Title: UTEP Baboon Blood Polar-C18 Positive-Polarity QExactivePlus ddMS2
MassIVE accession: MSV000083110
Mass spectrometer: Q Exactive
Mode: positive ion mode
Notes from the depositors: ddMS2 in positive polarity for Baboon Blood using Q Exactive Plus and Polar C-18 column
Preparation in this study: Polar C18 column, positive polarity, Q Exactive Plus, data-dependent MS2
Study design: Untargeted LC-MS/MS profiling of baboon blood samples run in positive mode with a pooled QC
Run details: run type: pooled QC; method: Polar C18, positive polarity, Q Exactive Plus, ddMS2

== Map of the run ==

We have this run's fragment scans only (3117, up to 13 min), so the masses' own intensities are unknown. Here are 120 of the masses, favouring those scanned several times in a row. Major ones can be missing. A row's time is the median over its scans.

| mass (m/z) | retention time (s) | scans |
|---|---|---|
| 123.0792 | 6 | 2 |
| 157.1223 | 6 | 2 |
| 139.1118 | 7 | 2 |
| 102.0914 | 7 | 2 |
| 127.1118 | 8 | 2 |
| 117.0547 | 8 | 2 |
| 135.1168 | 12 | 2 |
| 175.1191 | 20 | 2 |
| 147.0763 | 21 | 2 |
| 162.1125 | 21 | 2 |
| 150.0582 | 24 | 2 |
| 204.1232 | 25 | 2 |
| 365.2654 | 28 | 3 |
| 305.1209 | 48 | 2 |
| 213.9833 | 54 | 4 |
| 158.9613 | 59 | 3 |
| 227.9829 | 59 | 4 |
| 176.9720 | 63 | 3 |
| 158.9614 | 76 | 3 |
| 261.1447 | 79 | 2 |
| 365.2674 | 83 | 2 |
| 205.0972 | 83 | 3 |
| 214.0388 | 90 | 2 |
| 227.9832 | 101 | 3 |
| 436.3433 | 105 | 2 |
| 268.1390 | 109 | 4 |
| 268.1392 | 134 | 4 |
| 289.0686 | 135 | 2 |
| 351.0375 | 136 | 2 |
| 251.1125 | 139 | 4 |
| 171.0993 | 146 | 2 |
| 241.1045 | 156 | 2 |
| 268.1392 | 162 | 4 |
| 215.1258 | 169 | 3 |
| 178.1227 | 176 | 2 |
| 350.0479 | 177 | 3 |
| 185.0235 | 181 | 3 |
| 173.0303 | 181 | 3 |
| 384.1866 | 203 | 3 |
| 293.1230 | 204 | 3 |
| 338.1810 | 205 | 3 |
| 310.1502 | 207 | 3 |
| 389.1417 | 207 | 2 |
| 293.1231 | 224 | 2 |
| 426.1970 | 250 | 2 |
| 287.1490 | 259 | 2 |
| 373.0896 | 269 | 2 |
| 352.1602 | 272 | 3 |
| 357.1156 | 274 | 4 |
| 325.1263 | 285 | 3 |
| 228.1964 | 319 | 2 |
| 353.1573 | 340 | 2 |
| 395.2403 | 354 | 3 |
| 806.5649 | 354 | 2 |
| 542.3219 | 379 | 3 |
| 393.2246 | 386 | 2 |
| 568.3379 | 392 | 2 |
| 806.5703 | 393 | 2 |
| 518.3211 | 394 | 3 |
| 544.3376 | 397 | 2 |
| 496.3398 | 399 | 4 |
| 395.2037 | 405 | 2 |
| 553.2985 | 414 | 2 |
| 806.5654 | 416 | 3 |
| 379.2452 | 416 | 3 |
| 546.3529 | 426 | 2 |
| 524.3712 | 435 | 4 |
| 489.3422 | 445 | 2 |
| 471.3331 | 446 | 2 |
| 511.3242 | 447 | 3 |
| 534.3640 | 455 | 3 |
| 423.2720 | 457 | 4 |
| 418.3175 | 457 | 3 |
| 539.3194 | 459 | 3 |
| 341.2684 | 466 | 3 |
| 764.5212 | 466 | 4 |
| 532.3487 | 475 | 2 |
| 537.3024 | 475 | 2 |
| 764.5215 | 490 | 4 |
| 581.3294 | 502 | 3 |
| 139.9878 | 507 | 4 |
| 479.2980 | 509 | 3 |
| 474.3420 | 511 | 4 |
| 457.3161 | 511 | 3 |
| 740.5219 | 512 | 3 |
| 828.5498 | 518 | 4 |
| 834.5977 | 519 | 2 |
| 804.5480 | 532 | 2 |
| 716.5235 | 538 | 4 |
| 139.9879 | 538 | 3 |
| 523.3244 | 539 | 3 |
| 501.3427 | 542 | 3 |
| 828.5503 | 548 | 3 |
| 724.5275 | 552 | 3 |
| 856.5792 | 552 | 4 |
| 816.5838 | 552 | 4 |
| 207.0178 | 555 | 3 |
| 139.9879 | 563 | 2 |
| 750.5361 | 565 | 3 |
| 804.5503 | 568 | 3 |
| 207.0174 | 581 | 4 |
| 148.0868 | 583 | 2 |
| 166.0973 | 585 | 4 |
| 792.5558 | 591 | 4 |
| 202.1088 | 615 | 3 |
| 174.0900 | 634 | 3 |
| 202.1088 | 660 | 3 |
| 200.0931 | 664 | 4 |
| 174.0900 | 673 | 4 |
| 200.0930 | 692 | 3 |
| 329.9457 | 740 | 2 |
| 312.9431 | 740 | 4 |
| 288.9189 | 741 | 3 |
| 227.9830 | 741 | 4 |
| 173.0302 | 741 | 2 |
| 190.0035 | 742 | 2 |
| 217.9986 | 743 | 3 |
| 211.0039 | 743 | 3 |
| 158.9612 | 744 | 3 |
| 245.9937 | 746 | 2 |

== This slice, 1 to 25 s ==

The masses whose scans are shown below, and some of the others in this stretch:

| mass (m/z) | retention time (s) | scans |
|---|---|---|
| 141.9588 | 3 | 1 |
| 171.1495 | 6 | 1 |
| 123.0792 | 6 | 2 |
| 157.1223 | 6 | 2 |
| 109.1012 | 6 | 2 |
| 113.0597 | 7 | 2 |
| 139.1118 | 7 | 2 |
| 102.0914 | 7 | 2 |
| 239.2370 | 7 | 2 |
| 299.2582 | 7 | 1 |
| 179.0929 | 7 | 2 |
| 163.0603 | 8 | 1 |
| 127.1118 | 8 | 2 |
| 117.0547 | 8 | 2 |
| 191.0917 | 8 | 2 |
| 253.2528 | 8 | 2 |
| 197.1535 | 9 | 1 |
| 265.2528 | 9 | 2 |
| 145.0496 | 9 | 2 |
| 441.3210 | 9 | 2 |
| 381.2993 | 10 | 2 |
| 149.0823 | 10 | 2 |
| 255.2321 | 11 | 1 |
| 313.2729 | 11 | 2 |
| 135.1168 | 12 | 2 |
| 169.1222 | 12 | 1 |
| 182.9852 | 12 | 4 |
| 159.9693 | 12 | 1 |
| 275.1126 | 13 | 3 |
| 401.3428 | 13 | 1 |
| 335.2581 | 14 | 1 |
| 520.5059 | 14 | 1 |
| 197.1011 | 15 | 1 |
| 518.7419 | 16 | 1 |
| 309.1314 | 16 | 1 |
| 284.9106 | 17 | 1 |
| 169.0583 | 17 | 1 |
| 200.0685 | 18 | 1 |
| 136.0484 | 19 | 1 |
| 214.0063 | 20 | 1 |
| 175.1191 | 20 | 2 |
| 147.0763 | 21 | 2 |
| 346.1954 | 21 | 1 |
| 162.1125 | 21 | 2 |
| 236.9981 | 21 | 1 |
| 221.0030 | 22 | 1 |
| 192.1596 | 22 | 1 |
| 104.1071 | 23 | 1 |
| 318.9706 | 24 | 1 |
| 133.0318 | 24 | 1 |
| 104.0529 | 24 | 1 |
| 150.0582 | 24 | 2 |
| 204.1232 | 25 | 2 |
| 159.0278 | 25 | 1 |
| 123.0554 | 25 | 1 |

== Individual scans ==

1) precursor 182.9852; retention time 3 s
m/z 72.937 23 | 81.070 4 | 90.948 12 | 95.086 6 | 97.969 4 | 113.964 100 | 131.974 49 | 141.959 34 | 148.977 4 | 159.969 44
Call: Reads as inorganic or metal-containing ion. Estimated probability 0.80.

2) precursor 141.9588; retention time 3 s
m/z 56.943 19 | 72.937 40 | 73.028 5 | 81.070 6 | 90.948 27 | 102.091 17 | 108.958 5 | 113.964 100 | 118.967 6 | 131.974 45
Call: Reads as inorganic or metal-containing ion. Estimated probability 0.80.

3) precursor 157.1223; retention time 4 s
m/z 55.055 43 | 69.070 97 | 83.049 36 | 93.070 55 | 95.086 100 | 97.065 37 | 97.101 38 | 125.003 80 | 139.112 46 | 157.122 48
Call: Ion C9H17O2+, likely [M+H]+ of C9H16O2; structure open. Estimated probability 0.91.
Annotated peaks:
- 157.122: C9H17O2+ (precursor)
- 139.112: C9H15O+ loss of H2O
- 97.101: C7H13+ loss of C2H4O2
- 97.065: C6H9O+ loss of C3H8O
- 95.086: C7H11+ loss of C2H6O2
- 93.070: C7H9+
- 83.049: C5H7O+ loss of C4H10O
- 69.070: C5H9+ loss of C4H8O2
- 55.055: C4H7+
Possible structures for C9H16O2 [M+H]+ (probability):
- Delta-nonalactone, CCCCC1CCCC(=O)O1 (28%)
- -Nonanolactone, CCCCCC1CCC(=O)O1 (14%)
- 3-Methyl-4-octanolide, CCCCC1OC(=O)CC1C (5%)
- 4-Hydroxynonenal, CCCCCC(O)C=CC=O (3%)
- other (50%)

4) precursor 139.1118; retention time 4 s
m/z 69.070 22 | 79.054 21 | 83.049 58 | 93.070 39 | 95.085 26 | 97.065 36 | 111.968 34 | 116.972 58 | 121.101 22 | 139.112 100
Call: Comes out with scan 3, and together they fit one molecule, C9H16O2, as [M+H]+ there and [M+H-H2O]+ here. So this ion is probably C9H15O+.
Annotated peaks:
- 139.112: C9H15O+ (precursor)
- 121.101: C9H13+ loss of H2O
- 97.065: C6H9O+ loss of C3H6
- 95.085: C7H11+ loss of C2H4O
- 93.070: C7H9+ loss of C2H6O
- 83.049: C5H7O+ loss of C4H8
- 79.054: C6H7+ loss of C3H8O
- 69.070: C5H9+ loss of C4H6O
Possible structures for C9H14O [M+H]+ (probability):
- 2,4-Nonadienal, CCCCC=CC=CC=O (25%)
- other (75%)

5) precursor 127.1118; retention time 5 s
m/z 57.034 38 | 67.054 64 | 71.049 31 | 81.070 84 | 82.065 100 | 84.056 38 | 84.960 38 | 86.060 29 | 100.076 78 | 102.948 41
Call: Neutral losses: C2H6O to 81.070, C4H8 to 71.049. Small ions: 82.065 C5H8N+, 81.070 C6H9+, 71.049 C4H7O+, 67.054 C5H7+, 57.034 C3H5O+.

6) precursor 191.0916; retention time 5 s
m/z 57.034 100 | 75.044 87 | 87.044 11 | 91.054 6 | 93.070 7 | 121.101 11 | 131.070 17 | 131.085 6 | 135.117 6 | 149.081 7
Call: The ion is C8H15O5+. Estimated probability 0.99.
Annotated peaks:
- 149.081: C6H13O4+ loss of C2H2O
- 131.070: C6H11O3+ loss of C2H4O2
- 93.070: C7H9+
- 91.054: C7H7+
- 87.044: C4H7O2+
- 75.044: C3H7O2+
- 57.034: C3H5O+

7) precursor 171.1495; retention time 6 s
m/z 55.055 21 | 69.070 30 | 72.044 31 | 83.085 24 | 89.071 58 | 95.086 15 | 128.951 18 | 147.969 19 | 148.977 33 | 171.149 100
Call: Tentative composition C9H19N2O+. Estimated probability 0.54.
Annotated peaks:
- 171.149: C9H19N2O+ (precursor)
- 95.086: C7H11+ loss of C2H8N2O
- 89.071: C3H9N2O+ loss of C6H10
- 83.085: C6H11+ loss of C3H8N2O
- 72.044: C3H6NO+ loss of C6H13N
- 69.070: C5H9+
- 55.055: C4H7+

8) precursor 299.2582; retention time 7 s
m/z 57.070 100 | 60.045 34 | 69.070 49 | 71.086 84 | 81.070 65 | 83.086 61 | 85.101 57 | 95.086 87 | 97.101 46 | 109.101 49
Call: Ion C18H35O3+, likely [M+H]+ of C18H34O3; structure open. Estimated probability 0.82.
Annotated peaks:
- 109.101: C8H13+
- 97.101: C7H13+
- 95.086: C7H11+
- 85.101: C6H13+
- 83.086: C6H11+
- 81.070: C6H9+
- 71.086: C5H11+
- 69.070: C5H9+
- 57.070: C4H9+
Possible structures for C18H34O3 [M+H]+ (probability):
- 9-Oxooctadecanoic acid, CCCCCCCCCC(=O)CCCCCCCC(=O)O (46%)
- 10-Oxooctadecanoic acid, CCCCCCCCC(=O)CCCCCCCCC(=O)O (5%)
- FA 18:1+1O, CCCCCCCCC1OC1CCCCCCCC(=O)O (4%)
- other (45%)

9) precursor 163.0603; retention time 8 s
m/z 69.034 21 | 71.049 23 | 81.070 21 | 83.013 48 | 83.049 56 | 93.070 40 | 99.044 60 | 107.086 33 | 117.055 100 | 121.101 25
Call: The ion is C6H11O5+. Estimated probability 1.00.
Annotated peaks:
- 117.055: C5H9O3+ loss of CH2O2
- 99.044: C5H7O2+ loss of CH2O2 + H2O
- 83.049: C5H7O+ loss of CH4O4
- 83.013: C4H3O2+
- 71.049: C4H7O+ loss of C2H4O4
- 69.034: C4H5O+ loss of C2H6O4

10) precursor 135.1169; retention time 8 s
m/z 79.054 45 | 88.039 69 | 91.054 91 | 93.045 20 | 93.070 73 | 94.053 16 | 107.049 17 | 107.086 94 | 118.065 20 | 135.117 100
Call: The ion is C10H15+. May be an in-source fragment. Estimated probability 1.00.
Annotated peaks:
- 135.117: C10H15+ (precursor)
- 107.086: C8H11+ loss of C2H4
- 93.070: C7H9+ loss of C3H6
- 91.054: C7H7+ loss of C3H8
- 79.054: C6H7+ loss of C4H8

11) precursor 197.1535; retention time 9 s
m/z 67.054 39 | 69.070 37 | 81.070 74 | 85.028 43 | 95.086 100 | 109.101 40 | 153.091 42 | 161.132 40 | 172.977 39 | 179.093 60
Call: The ion is C12H21O2+. Estimated probability 0.99.
Annotated peaks:
- 161.132: C12H17+ loss of 2 H2O
- 153.091: C9H13O2+ loss of C3H8
- 109.101: C8H13+ loss of C4H8O2
- 95.086: C7H11+
- 85.028: C4H5O2+
- 81.070: C6H9+
- 69.070: C5H9+
- 67.054: C5H7+

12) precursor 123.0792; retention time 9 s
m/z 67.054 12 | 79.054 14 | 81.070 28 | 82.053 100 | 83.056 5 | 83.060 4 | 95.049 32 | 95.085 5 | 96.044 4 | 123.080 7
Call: The ion is C8H11O+.

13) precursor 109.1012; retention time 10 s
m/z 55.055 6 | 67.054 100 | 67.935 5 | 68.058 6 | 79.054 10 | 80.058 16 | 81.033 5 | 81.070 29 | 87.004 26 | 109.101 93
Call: The ion is C8H13+. Estimated probability 1.00.
Annotated peaks:
- 109.101: C8H13+ (precursor)
- 81.070: C6H9+ loss of C2H4
- 79.054: C6H7+ loss of C2H6
- 67.054: C5H7+ loss of C3H6
- 55.055: C4H7+ loss of C4H6

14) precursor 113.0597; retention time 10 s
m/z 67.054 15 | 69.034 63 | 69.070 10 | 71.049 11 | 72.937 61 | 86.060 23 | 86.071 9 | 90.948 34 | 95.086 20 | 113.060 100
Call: The ion is C6H9O2+. This scan alone may not settle the call.

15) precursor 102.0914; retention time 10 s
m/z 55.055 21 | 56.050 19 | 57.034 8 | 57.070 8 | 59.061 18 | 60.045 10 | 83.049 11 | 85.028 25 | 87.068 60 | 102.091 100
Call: Tentative composition C5H12NO+. Estimated probability 0.80.
Annotated peaks:
- 102.091: C5H12NO+ (precursor)
- 60.045: C2H6NO+ loss of C3H6
- 57.070: C4H9+ loss of CH3NO
- 57.034: C3H5O+ loss of C2H7N
- 56.050: C3H6N+ loss of C2H6O
- 55.055: C4H7+ loss of CH5NO

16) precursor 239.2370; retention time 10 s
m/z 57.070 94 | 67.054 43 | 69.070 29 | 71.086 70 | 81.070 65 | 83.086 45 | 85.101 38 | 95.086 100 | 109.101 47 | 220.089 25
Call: The ion is C16H31O+. Estimated probability 1.00.
Annotated peaks:
- 109.101: C8H13+
- 95.086: C7H11+
- 85.101: C6H13+
- 83.086: C6H11+
- 81.070: C6H9+
- 71.086: C5H11+
- 69.070: C5H9+
- 67.054: C5H7+
- 57.070: C4H9+

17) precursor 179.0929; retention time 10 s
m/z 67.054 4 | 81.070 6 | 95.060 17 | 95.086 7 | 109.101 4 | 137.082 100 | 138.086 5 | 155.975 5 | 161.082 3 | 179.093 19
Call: Ion C8H11N4O+, likely [M+H]+ of C8H10N4O; structure open. Estimated probability 0.87.
Annotated peaks:
- 179.093: C8H11N4O+ (precursor)
- 137.082: C6H9N4+ loss of C2H2O
- 95.060: C5H7N2+ loss of C3H4N2O
- 81.070: C6H9+ loss of C2H2N4O
- 67.054: C5H7+

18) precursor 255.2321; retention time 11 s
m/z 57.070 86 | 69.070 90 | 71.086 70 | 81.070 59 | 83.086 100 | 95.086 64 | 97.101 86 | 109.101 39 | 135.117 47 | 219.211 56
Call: The ion is C16H31O2+. Estimated probability 1.00. Class: Fatty Acyls.
Annotated peaks:
- 219.211: C16H27+ loss of 2 H2O
- 135.117: C10H15+
- 109.101: C8H13+
- 97.101: C7H13+
- 95.086: C7H11+
- 83.086: C6H11+
- 81.070: C6H9+
- 71.086: C5H11+
- 69.070: C5H9+
- 57.070: C4H9+

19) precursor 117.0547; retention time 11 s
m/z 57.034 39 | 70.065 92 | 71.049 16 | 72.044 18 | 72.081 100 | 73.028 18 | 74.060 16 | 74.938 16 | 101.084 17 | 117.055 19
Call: Neutral losses: CH2O2 to 71.049, C2H4O2 to 57.034. Small ions: 73.028 C3H5O2+, 72.044 C3H6NO+, 71.049 C4H7O+, 57.034 C3H5O+.

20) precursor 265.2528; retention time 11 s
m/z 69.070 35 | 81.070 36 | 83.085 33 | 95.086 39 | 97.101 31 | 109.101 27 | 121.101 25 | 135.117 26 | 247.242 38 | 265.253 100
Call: The ion is C18H33O+. Estimated probability 1.00.
Annotated peaks:
- 265.253: C18H33O+ (precursor)
- 247.242: C18H31+ loss of H2O
- 135.117: C10H15+
- 121.101: C9H13+
- 109.101: C8H13+
- 97.101: C7H13+
- 95.086: C7H11+
- 83.085: C6H11+
- 81.070: C6H9+
- 69.070: C5H9+

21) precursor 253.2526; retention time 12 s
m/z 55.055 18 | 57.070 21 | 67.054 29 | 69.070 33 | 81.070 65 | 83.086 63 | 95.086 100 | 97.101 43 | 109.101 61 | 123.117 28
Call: The ion is C17H33O+. Estimated probability 1.00.
Annotated peaks:
- 123.117: C9H15+
- 109.101: C8H13+
- 97.101: C7H13+
- 95.086: C7H11+
- 83.086: C6H11+
- 81.070: C6H9+
- 69.070: C5H9+
- 67.054: C5H7+
- 57.070: C4H9+
- 55.055: C4H7+

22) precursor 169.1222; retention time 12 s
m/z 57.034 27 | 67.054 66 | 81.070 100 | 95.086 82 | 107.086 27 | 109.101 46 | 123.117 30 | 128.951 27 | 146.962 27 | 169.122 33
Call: The ion is C10H17O2+. Estimated probability 1.00.
Annotated peaks:
- 169.122: C10H17O2+ (precursor)
- 123.117: C9H15+ loss of CH2O2
- 109.101: C8H13+ loss of C2H4O2
- 107.086: C8H11+ loss of C2H6O2
- 95.086: C7H11+ loss of C3H6O2
- 81.070: C6H9+ loss of C4H8O2
- 67.054: C5H7+
- 57.034: C3H5O+

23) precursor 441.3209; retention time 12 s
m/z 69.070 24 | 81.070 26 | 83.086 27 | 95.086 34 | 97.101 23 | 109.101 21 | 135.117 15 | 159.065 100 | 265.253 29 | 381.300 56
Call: Ion C25H45O6+, likely [M+H]+ of C25H44O6; structure open. Estimated probability 0.98.
Annotated peaks:
- 381.300: C23H41O4+ loss of C2H4O2
- 265.253: C18H33O+
- 159.065: C7H11O4+
- 135.117: C10H15+
- 109.101: C8H13+
- 97.101: C7H13+
- 95.086: C7H11+
- 83.086: C6H11+
- 81.070: C6H9+
- 69.070: C5H9+

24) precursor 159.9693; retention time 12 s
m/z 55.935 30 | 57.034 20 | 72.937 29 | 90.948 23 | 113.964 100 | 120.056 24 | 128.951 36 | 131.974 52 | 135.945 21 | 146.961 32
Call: Reads as inorganic or metal-containing ion. Estimated probability 0.80.

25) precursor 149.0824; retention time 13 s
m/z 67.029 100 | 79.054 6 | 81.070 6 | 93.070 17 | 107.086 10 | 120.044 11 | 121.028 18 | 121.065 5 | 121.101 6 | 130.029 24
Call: Tentative composition C7H9N4+. The call may need more than this one scan. Estimated probability 0.82.
Annotated peaks:
- 67.029: C3H3N2+ loss of C4H6N2

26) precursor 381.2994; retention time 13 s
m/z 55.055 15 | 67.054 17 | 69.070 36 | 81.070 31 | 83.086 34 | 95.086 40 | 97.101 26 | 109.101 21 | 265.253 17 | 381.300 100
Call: The ion is C23H41O4+. Estimated probability 1.00. Class: Glycerolipids.
Annotated peaks:
- 381.300: C23H41O4+ (precursor)
- 265.253: C18H33O+
- 109.101: C8H13+
- 97.101: C7H13+
- 95.086: C7H11+
- 83.086: C6H11+
- 81.070: C6H9+
- 69.070: C5H9+
- 67.054: C5H7+
- 55.055: C4H7+

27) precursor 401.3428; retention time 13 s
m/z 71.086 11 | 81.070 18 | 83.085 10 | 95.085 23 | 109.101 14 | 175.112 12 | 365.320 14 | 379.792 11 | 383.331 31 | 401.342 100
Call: The ion is C27H45O2+. Estimated probability 1.00. Class: Steroids and steroid derivatives.
Annotated peaks:
- 401.342: C27H45O2+ (precursor)
- 383.331: C27H43O+ loss of H2O
- 365.320: C27H41+ loss of 2 H2O
- 175.112: C12H15O+
- 109.101: C8H13+
- 95.085: C7H11+
- 83.085: C6H11+
- 81.070: C6H9+
- 71.086: C5H11+

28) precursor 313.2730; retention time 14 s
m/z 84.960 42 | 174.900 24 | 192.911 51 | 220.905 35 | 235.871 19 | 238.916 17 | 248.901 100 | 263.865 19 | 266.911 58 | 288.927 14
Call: The ion is C19H37O3+. This scan alone may not settle the call. Much of the strong signal is not assigned to this ion.

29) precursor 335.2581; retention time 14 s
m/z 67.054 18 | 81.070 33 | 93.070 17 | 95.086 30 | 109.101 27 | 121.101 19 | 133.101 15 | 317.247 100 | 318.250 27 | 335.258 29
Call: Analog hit: FA 20:3 | [M+H-H2O]+ | delta +46.0055 | +CH2O2. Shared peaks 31, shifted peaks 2. That gives C21H35O3+. Treat the relationship as a lead only.
Annotated peaks:
- 335.258: C21H35O3+ (precursor)
- 317.247: C21H33O2+ loss of H2O
- 133.101: C10H13+
- 121.101: C9H13+
- 109.101: C8H13+
- 95.086: C7H11+
- 93.070: C7H9+
- 81.070: C6H9+
- 67.054: C5H7+

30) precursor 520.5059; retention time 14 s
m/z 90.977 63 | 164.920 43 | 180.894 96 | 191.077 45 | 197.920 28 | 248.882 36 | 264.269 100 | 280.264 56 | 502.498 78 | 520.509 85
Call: Fragments are those of a ceramide. Mass fits Cer 18:1;O2/16:0, C34H67NO3, as [M+H-H2O]+. Double-bond positions are not determined.
Annotated peaks:
- 520.509: C34H66NO2+ (precursor)
- 502.498: C34H64NO+ loss of H2O
- 280.264: C18H34NO+
- 264.269: C18H34N+

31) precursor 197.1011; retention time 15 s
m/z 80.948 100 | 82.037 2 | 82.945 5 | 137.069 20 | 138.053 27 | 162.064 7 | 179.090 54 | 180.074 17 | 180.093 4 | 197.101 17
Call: The ion is C6H14N4NaO2+. Estimated probability 0.99.
Annotated peaks:
- 197.101: C6H14N4NaO2+ (precursor)
- 180.074: C6H11N3NaO2+ loss of NH3
- 179.090: C6H12N4NaO+ loss of H2O
- 138.053: C5H9NNaO2+ loss of CH5N3
- 137.069: C5H10N2NaO+ loss of CH4N2O

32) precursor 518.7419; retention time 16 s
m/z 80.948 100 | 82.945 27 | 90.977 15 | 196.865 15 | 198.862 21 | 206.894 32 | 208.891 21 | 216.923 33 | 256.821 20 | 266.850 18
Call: Reads as inorganic or metal-containing ion. Estimated probability 0.80.

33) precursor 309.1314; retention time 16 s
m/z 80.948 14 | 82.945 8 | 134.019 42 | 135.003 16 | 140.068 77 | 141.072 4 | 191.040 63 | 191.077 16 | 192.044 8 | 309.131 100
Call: Tentative composition C14H22NaO6+. Another ion of the same compound would help confirm this. Much of the strong signal is not assigned to this ion.

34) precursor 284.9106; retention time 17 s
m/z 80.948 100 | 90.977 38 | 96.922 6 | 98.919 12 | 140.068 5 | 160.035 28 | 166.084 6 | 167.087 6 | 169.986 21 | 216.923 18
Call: Reads as inorganic or metal-containing ion. Estimated probability 0.80.

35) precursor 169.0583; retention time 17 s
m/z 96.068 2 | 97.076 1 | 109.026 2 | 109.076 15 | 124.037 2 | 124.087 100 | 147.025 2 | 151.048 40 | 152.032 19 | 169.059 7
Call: The ion is C5H10N2NaO3+. Much of the strong signal is not assigned to this ion.

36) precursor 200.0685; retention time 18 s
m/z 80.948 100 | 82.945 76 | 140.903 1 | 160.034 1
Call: Tentative composition C7H15KNO3+. Another ion of the same compound would help confirm this. Much of the strong signal is not assigned to this ion.

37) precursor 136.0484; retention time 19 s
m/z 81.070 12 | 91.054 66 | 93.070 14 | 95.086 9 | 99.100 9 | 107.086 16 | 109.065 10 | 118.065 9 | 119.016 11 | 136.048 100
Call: Tentative composition C4H7N3NaO+. Another ion of the same compound would help confirm this.

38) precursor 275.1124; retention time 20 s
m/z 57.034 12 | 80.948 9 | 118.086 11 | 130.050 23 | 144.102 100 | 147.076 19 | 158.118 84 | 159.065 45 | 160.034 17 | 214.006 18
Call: Small ions: 147.076 C5H11N2O3+, 144.102 C7H14NO2+, 130.050 C5H8NO3+, 118.086 C5H12NO2+, 57.034 C3H5O+.

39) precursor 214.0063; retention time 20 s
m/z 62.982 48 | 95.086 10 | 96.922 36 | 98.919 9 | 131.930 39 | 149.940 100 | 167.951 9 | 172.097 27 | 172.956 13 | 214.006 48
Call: No annotation.

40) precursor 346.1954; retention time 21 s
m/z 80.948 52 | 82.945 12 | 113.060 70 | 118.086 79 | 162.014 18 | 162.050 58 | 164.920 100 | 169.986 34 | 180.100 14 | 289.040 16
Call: Small ions: 118.086 C5H12NO2+, 113.060 C6H9O2+.

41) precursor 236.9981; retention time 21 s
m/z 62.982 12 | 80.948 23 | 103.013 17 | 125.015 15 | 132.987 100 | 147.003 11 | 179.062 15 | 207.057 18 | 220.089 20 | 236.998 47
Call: Tentative formulas, best first: C7H10O5PS+ 0.14.

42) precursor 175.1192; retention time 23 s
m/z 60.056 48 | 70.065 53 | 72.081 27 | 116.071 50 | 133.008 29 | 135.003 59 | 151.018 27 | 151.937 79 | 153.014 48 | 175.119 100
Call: The ion is C6H15N4O2+.

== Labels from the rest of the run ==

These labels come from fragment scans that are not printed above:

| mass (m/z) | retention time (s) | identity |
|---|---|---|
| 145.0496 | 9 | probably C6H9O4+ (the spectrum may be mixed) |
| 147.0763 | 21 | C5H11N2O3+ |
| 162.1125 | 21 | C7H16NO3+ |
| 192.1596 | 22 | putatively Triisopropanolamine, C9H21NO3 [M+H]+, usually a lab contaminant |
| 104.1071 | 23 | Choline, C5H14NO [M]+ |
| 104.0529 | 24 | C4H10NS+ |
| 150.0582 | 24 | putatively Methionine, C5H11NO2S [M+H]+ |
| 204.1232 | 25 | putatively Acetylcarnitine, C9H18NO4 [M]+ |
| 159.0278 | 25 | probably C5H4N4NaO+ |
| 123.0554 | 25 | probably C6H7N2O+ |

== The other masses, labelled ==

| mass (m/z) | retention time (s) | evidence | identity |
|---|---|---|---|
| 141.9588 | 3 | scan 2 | probably an inorganic or metal-containing ion |
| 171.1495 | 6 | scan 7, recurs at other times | tentatively C9H19N2O+ (perhaps background, or a peak's tail) |
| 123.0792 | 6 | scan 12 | probably C8H11O+ |
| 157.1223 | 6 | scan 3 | probably C9H16O2 [M+H]+ |
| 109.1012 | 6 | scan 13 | C8H13+ |
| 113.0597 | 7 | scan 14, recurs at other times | probably C6H9O2+ (perhaps background, or a peak's tail) |
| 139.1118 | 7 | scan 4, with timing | probably [M+H-H2O]+ of the molecule that gives 157.1223 (C9H16O2) |
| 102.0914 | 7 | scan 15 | tentatively C5H12NO+ |
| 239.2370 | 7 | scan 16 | C16H31O+ |
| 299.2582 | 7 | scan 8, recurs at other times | probably C18H34O3 [M+H]+ (perhaps background, or a peak's tail) |
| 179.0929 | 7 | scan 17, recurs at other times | probably C8H10N4O [M+H]+ (perhaps background, or a peak's tail) |
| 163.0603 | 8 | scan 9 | C6H11O5+ |
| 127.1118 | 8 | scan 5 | unassigned |
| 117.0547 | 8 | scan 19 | unassigned |
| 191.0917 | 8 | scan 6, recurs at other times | C8H15O5+ (perhaps background, or a peak's tail) |
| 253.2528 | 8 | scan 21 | C17H33O+ |
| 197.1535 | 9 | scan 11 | C12H21O2+ |
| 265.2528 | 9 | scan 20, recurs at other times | C18H33O+ (perhaps background, or a peak's tail) |
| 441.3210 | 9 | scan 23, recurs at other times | probably C25H44O6 [M+H]+ (perhaps background, or a peak's tail) |
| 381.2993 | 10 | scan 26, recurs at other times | C23H41O4+ (perhaps background, or a peak's tail) |
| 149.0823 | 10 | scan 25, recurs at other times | tentatively C7H9N4+ (perhaps background, or a peak's tail) |
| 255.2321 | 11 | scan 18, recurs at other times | C16H31O2+ (perhaps background, or a peak's tail) |
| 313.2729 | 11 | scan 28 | probably C19H37O3+ (the spectrum may be mixed) |
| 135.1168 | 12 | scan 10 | C10H15+ |
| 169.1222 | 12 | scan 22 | C10H17O2+ |
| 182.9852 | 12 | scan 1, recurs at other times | probably an inorganic or metal-containing ion (perhaps background, or a peak's tail) |
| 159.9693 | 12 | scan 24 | probably an inorganic or metal-containing ion |
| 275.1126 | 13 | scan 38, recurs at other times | unassigned (perhaps background, or a peak's tail) |
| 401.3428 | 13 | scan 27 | C27H45O2+ |
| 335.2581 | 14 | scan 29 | C21H35O3+ |
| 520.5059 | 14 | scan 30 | Cer 18:1;O2/16:0, C34H67NO3 [M+H-H2O]+ |
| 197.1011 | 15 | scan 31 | C6H14N4NaO2+ |
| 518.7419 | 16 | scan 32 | probably an inorganic or metal-containing ion |
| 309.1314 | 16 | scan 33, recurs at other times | tentatively C14H22NaO6+ (the spectrum may be mixed) (perhaps background, or a peak's tail) |
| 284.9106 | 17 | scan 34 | probably an inorganic or metal-containing ion |
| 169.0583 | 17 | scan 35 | probably C5H10N2NaO3+ (the spectrum may be mixed) |
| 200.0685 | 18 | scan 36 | tentatively C7H15KNO3+ (the spectrum may be mixed) |
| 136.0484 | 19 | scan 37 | tentatively C4H7N3NaO+ |
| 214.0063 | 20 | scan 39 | unassigned |
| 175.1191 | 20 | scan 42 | probably C6H15N4O2+ |
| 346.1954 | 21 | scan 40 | unassigned |
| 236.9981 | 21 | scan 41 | unassigned |
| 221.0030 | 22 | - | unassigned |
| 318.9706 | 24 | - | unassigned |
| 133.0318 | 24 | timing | probably [M+H-NH3]+ of the molecule that gives 150.0582 (putatively Methionine) |

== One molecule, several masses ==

- At 6 s, 2 masses probably come from one molecule, C9H16O2: 157.1223 [M+H]+ and 139.1118 [M+H-H2O]+.
- At 24 s, 2 masses probably come from one molecule, putatively Methionine (C5H11NO2S): 150.0582 [M+H]+ and 133.0318 [M+H-NH3]+.